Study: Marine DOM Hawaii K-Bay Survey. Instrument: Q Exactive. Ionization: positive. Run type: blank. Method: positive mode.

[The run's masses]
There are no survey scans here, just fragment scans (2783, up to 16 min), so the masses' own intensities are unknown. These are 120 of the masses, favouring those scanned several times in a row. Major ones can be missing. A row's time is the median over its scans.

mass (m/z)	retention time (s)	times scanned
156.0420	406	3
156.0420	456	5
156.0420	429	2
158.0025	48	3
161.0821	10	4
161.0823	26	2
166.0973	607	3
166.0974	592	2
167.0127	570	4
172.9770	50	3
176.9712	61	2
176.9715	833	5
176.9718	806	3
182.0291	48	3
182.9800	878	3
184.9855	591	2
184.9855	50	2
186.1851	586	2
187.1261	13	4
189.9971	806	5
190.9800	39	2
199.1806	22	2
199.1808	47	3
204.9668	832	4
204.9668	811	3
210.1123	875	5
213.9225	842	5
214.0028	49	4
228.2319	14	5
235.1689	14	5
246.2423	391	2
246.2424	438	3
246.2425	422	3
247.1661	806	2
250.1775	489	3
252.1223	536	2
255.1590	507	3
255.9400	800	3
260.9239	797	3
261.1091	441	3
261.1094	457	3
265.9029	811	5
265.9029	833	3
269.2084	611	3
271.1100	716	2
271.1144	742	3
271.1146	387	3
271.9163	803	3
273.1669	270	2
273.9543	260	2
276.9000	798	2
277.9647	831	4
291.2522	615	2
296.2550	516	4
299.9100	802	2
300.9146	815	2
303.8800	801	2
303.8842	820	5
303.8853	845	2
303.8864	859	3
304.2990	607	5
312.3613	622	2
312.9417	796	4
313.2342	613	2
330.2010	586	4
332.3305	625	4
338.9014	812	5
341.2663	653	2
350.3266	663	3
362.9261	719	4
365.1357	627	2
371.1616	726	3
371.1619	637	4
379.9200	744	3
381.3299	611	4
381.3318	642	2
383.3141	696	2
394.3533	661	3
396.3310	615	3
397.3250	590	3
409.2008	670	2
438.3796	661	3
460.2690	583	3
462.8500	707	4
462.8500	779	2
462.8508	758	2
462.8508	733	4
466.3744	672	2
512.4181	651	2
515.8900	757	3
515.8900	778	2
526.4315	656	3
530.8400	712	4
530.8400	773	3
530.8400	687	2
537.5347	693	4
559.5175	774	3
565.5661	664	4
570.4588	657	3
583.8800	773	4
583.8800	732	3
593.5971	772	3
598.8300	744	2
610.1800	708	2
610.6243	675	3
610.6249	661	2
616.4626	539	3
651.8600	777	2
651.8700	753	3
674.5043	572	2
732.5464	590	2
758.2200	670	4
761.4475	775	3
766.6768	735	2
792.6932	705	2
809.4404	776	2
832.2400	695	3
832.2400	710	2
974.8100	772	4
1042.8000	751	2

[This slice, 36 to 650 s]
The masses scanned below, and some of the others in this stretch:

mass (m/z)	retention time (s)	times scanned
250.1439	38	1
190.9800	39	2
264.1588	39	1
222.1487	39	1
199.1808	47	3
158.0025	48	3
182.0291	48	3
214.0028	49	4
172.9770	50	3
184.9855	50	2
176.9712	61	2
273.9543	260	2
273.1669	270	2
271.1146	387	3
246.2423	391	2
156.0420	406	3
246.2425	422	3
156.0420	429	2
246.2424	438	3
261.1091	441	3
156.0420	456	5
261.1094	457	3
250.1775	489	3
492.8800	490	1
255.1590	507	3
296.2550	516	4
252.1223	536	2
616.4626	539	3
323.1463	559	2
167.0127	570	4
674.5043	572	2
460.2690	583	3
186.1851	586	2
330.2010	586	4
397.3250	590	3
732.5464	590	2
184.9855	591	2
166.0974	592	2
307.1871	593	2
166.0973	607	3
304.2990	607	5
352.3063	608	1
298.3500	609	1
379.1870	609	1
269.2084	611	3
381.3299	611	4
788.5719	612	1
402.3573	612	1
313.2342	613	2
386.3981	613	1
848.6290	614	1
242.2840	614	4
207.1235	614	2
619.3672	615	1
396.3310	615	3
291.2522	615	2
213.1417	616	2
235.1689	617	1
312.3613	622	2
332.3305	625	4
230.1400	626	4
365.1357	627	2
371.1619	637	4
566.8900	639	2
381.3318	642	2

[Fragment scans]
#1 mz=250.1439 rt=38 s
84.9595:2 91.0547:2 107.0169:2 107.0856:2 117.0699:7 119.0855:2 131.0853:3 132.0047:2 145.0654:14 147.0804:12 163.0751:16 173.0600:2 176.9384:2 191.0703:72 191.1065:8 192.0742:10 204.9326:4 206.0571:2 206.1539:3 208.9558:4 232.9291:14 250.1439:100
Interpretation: Ion formula C14H20NO3+; adduct and structure open.
Annotated peaks: m/z 250.1439 precursor; m/z 206.1539 C13H20NO+ loss of CO2; m/z 191.1065 C12H15O2+ loss of C2H5NO; m/z 191.0703 C11H11O3+ loss of C3H9N; m/z 163.0751 C10H11O2+ loss of C4H9NO; m/z 147.0804 C10H11O+; m/z 145.0654 C10H9O+; m/z 131.0853 C10H11+; m/z 117.0699 C9H9+

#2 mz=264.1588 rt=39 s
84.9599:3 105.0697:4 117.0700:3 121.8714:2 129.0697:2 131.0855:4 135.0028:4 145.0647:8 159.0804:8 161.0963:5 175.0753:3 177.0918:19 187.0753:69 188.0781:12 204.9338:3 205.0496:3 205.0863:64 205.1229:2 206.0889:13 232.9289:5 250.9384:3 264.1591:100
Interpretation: Ion formula C15H22NO3+; adduct and structure open.
Annotated peaks: m/z 264.1591 precursor; m/z 205.0863 C12H13O3+ loss of C3H9N; m/z 187.0753 C12H11O2+; m/z 177.0918 C11H13O2+ loss of C4H9NO; m/z 161.0963 C11H13O+; m/z 159.0804 C11H11O+; m/z 145.0647 C10H9O+; m/z 131.0855 C10H11+; m/z 117.0700 C9H9+; m/z 105.0697 C8H9+

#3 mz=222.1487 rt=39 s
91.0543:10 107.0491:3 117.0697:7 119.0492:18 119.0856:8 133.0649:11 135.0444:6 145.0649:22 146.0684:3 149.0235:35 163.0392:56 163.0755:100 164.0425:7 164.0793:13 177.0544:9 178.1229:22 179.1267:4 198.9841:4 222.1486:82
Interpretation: Ion formula C13H20NO2+; adduct and structure open.
Annotated peaks: m/z 222.1486 precursor; m/z 178.1229 C11H16NO+ loss of C2H4O; m/z 163.0755 C10H11O2+ loss of C3H9N; m/z 145.0649 C10H9O+; m/z 135.0444 C8H7O2+ loss of C5H13N; m/z 133.0649 C9H9O+ loss of C4H11NO; m/z 119.0856 C9H11+; m/z 119.0492 C8H7O+; m/z 117.0697 C9H9+; m/z 91.0543 C7H7+

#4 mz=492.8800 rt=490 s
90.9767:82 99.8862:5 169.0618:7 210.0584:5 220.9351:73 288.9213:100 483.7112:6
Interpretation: Likely inorganic or metal-containing ion.

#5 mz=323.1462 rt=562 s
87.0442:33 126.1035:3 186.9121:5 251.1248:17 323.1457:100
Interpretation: Ion formula C15H24NaO6+; adduct and structure open.
Annotated peaks: m/z 323.1457 precursor; m/z 251.1248 C12H20NaO4+ loss of C3H4O2; m/z 87.0442 C4H7O2+

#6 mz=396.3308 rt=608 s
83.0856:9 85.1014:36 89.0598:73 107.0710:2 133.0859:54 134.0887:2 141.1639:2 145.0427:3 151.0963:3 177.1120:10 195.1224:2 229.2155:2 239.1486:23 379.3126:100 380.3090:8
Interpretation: C20H46NO6+; most likely C20H42O6 as [M+NH4]+. No structure assigned. Likely class: Organooxygen compounds.
Annotated peaks: m/z 239.1486 C10H23O6+; m/z 177.1120 C8H17O4+; m/z 133.0859 C6H13O3+; m/z 89.0598 C4H9O2+; m/z 85.1014 C6H13+; m/z 83.0856 C6H11+
Candidates for C20H42O6 [M+NH4]+, with the chance of each: 2-[2-[2-[2-(2-decoxyethoxy)ethoxy]ethoxy]ethoxy]ethanol, CCCCCCCCCCOCCOCCOCCOCCOCCO: 0.45; CCCCCCC(C)CCOCCOCCOCCOCCOCCO: 0.07; CCC(C)CCCCCCOCCOCCOCCOCCOCCO: 0.06; CC(C)CCCC(C)CCOCCOCCOCCOCCOCCO: 0.05; CC(C)CCCCCCCOCCOCCOCCOCCOCCO: 0.03; other: 0.34

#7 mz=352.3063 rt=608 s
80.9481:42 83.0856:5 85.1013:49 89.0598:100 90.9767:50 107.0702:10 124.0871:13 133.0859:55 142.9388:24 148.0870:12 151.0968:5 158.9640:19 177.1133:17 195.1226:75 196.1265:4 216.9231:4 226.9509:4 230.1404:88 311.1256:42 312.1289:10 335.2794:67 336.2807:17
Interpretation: C18H42NO5+; most likely C18H38O5 as [M+NH4]+. No structure assigned. Likely class: Organooxygen compounds.
Annotated peaks: m/z 335.2794 C18H39O5+ loss of NH3; m/z 195.1226 C8H19O5+; m/z 151.0968 C6H15O4+; m/z 107.0702 C4H11O3+; m/z 85.1013 C6H13+; m/z 83.0856 C6H11+
Candidates for C18H38O5 [M+NH4]+, with the chance of each: 2-[2-[2-(2-decoxyethoxy)ethoxy]ethoxy]ethanol, CCCCCCCCCCOCCOCCOCCOCCO: 0.12; 2-[2-[2-[2-(8-methylnonoxy)ethoxy]ethoxy]ethoxy]ethanol, CC(C)CCCCCCCOCCOCCOCCOCCO: 0.08; 2-[2-[2-[2-(5-methylnonoxy)ethoxy]ethoxy]ethoxy]ethanol, CCCCC(C)CCCCOCCOCCOCCOCCO: 0.06; other: 0.74

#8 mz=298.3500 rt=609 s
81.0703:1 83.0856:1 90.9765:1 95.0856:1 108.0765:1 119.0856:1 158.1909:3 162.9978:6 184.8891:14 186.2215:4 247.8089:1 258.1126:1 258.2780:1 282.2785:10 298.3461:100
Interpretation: No confident match or formula.

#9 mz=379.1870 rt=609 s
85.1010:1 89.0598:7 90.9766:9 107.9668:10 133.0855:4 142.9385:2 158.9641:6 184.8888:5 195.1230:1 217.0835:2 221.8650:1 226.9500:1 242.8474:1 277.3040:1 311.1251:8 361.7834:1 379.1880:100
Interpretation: Precursor loses C5H8 to 311.1251.

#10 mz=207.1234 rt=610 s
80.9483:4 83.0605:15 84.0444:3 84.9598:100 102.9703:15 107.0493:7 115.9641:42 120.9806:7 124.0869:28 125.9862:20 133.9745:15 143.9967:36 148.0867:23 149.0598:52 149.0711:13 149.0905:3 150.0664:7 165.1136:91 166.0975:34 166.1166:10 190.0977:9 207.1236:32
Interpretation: Ion formula C10H15N4O+; adduct and structure open.

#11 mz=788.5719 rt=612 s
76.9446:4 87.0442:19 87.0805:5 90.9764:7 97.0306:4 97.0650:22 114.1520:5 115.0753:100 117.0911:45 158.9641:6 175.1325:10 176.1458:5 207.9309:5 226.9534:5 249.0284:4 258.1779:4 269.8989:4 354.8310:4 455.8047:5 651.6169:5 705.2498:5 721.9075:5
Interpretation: Tentative composition C39H82NO14+.
Annotated peaks: m/z 175.1325 C9H19O3+; m/z 117.0911 C6H13O2+; m/z 115.0753 C6H11O2+; m/z 97.0650 C6H9O+; m/z 87.0805 C5H11O+; m/z 87.0442 C4H7O2+
Candidates for C39H78O14 [M+NH4]+, with the chance of each: CC(O)COC(C)COC(C)COC(C)COC(C)COC(C)COC(C)COC(C)COC(C)COC(C)COC(C)COC(C)COCC1CO1 (in silico): 0.16; other: 0.84

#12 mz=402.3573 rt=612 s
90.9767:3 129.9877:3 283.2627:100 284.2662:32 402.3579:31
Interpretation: Tentative composition C23H48NO4+.
Annotated peaks: m/z 402.3579 precursor; m/z 283.2627 C18H35O2+
Candidates, with the chance of each: 2-hexadecanoyloxyethyl-bis(2-hydroxyethyl)-methylazanium, CCCCCCCCCCCCCCCC(=O)OCC[N+](C)(CCO)CCO as [M]+: 0.37; 2-(2-prop-2-enoxyethoxy)ethyl hexadecanoate, C=CCOCCOCCOC(=O)CCCCCCCCCCCCCCC as [M+NH4]+: 0.04; other: 0.59

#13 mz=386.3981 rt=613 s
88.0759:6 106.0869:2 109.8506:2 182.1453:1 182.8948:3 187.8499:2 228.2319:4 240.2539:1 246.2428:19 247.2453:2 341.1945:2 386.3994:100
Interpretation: Ion formula C24H52NO2+; adduct and structure open.
Annotated peaks: m/z 386.3994 precursor; m/z 246.2428 C14H32NO2+; m/z 228.2319 C14H30NO+; m/z 106.0869 C4H12NO2+; m/z 88.0759 C4H10NO+
Candidates, with the chance of each: didecyl-bis(2-hydroxyethyl)azanium, CCCCCCCCCC[N+](CCO)(CCO)CCCCCCCCCC as [M]+: 0.26; Bis-(2-decyloxy-ethyl)-amine, CCCCCCCCCCOCCNCCOCCCCCCCCCC as [M+H]+: 0.07; other: 0.67

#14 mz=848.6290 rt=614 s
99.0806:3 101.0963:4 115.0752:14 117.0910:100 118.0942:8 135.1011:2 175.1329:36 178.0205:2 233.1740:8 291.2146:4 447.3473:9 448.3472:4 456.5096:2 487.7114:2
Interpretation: [M+NH4]+ of C42H86O15, probably CC(O)COC(C)COC(C)COC(C)COC(C)COC(C)COC(C)COC(C)COC(C)COC(C)COC(C)COC(C)COC(C)COC(C)CO. Likely class: Organooxygen compounds.
Annotated peaks: m/z 447.3473 C28H47O4+; m/z 233.1740 C12H25O4+; m/z 175.1329 C9H19O3+; m/z 117.0910 C6H13O2+; m/z 115.0752 C6H11O2+; m/z 101.0963 C6H13O+
Candidates for C42H86O15 [M+NH4]+, with the chance of each: CC(O)COC(C)COC(C)COC(C)COC(C)COC(C)COC(C)COC(C)COC(C)COC(C)COC(C)COC(C)COC(C)COC(C)CO: 0.77; other: 0.23

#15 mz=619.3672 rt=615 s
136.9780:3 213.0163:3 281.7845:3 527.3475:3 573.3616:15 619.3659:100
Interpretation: Tentative composition C30H52N4NaO8+.
Annotated peaks: m/z 619.3659 precursor; m/z 573.3616 C29H50N4NaO6+ loss of CH2O2

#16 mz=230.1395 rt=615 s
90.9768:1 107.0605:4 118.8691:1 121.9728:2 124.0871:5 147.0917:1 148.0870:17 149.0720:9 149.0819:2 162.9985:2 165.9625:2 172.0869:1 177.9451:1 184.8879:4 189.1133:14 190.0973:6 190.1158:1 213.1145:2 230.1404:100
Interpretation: Tentative composition C12H16N5+. Likely class: Diazines.
Annotated peaks: m/z 230.1404 precursor; m/z 213.1145 C12H13N4+ loss of NH3; m/z 189.1133 C10H13N4+ loss of C2H3N; m/z 172.0869 C10H10N3+ loss of C2H6N2; m/z 149.0819 C7H9N4+ loss of C5H7N; m/z 148.0870 C8H10N3+ loss of C4H6N2; m/z 147.0917 C9H11N2+ loss of C3H5N3; m/z 124.0871 C6H10N3+; m/z 107.0605 C6H7N2+

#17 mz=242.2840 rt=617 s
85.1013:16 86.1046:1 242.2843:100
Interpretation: Ion formula C16H36N+; adduct and structure open.
Annotated peaks: m/z 242.2843 precursor; m/z 85.1013 C6H13+

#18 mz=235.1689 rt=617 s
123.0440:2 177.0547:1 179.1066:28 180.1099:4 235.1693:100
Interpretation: [M+H]+ of C15H22O2, probably 3,5-Ditert-butyl-4-hydroxybenzaldehyde, CC(C)(C)c1cc(C=O)cc(C(C)(C)C)c1O.
Annotated peaks: m/z 235.1693 precursor; m/z 179.1066 C11H15O2+ loss of C4H8; m/z 123.0440 C7H7O2+
Candidates for C15H22O2 [M+H]+, with the chance of each: 3,5-Ditert-butyl-4-hydroxybenzaldehyde, CC(C)(C)c1cc(C=O)cc(C(C)(C)C)c1O: 0.82; 3,5-Di-tert-butylsalicylaldehyde, CC(C)(C)c1cc(C=O)c(O)c(C(C)(C)C)c1: 0.05; other: 0.13

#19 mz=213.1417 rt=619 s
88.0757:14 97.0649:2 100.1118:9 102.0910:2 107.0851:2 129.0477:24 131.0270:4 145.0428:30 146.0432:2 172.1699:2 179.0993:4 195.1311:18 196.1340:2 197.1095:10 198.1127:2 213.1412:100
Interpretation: Precursor loses H2O to 195.1311.

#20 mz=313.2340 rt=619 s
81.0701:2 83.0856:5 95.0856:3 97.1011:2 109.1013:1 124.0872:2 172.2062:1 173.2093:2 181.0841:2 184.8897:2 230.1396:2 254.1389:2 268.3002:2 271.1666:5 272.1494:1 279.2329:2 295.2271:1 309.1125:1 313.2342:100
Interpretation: Ion formula C16H34NaO4+; adduct and structure open. Another ion of the same compound would help confirm this.

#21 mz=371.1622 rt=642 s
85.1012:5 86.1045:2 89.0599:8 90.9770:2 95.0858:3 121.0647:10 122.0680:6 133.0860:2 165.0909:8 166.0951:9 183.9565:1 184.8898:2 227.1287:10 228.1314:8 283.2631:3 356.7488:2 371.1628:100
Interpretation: Unknown.

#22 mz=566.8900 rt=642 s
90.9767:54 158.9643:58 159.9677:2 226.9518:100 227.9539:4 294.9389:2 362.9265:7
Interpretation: Likely salt cluster ion.

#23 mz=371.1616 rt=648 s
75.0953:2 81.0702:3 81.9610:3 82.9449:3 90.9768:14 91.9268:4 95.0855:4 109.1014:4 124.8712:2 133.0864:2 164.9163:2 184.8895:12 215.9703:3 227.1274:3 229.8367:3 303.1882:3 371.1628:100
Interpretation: Likely metal adduct ion. This scan alone may not settle the call.

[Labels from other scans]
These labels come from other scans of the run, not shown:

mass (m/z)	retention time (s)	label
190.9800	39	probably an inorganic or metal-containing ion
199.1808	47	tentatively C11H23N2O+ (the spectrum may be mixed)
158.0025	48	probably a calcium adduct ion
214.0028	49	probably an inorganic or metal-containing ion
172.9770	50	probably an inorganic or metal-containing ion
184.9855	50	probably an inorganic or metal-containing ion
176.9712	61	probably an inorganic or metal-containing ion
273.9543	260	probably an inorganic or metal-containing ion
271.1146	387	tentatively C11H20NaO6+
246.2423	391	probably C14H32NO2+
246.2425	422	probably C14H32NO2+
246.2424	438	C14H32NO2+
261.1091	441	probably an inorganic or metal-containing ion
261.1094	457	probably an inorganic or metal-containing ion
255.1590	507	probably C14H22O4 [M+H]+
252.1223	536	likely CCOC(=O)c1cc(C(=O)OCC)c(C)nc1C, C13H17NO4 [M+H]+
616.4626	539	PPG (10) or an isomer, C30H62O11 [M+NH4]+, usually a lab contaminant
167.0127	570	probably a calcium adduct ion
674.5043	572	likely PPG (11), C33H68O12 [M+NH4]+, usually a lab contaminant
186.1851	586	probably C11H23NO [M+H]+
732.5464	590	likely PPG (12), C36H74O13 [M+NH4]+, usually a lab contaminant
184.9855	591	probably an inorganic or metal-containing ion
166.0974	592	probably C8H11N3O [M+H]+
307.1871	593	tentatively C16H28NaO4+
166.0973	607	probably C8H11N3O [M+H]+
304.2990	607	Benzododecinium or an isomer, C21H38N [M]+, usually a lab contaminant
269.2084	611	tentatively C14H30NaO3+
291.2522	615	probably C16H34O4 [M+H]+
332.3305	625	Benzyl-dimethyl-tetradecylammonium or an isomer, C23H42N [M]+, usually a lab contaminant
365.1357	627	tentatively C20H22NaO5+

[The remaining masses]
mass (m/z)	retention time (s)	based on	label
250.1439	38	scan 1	C14H20NO3+
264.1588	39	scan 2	C15H22NO3+
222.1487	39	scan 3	C13H20NO2+
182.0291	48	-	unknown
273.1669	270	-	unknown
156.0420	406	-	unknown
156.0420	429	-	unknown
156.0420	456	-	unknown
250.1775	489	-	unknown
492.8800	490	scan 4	probably an inorganic or metal-containing ion
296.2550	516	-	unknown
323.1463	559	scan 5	C15H24NaO6+
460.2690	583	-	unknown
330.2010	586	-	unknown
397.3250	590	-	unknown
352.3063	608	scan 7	probably C18H38O5 [M+NH4]+
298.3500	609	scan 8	unknown
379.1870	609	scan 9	unknown
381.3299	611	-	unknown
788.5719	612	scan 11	tentatively C39H82NO14+
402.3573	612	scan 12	tentatively C23H48NO4+
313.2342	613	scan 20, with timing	probably [M+Na]+ of the molecule that gives 291.2522 (C16H34O4)
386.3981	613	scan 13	C24H52NO2+
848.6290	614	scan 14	likely CC(O)COC(C)COC(C)COC(C)COC(C)COC(C)COC(C)COC(C)COC(C)COC(C)COC(C)COC(C)COC(C)COC(C)CO, C42H86O15 [M+NH4]+, usually a lab contaminant
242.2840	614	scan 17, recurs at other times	C16H36N+ (perhaps background, or a peak's tail)
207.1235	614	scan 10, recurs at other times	probably C10H15N4O+ (perhaps background, or a peak's tail)
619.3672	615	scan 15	tentatively C30H52N4NaO8+
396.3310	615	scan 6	probably C20H42O6 [M+NH4]+
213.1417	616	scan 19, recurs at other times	unknown (perhaps background, or a peak's tail)
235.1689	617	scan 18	likely 3,5-Ditert-butyl-4-hydroxybenzaldehyde, C15H22O2 [M+H]+, usually a lab contaminant
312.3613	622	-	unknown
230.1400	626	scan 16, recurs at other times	tentatively C12H16N5+ (perhaps background, or a peak's tail)
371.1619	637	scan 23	probably a metal adduct ion
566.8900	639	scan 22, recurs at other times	probably a salt cluster ion (perhaps background, or a peak's tail)
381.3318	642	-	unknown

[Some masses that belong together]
- At 615 s, 2 masses probably come from one molecule, C16H34O4: 291.2522 [M+H]+ and 313.2342 [M+Na]+.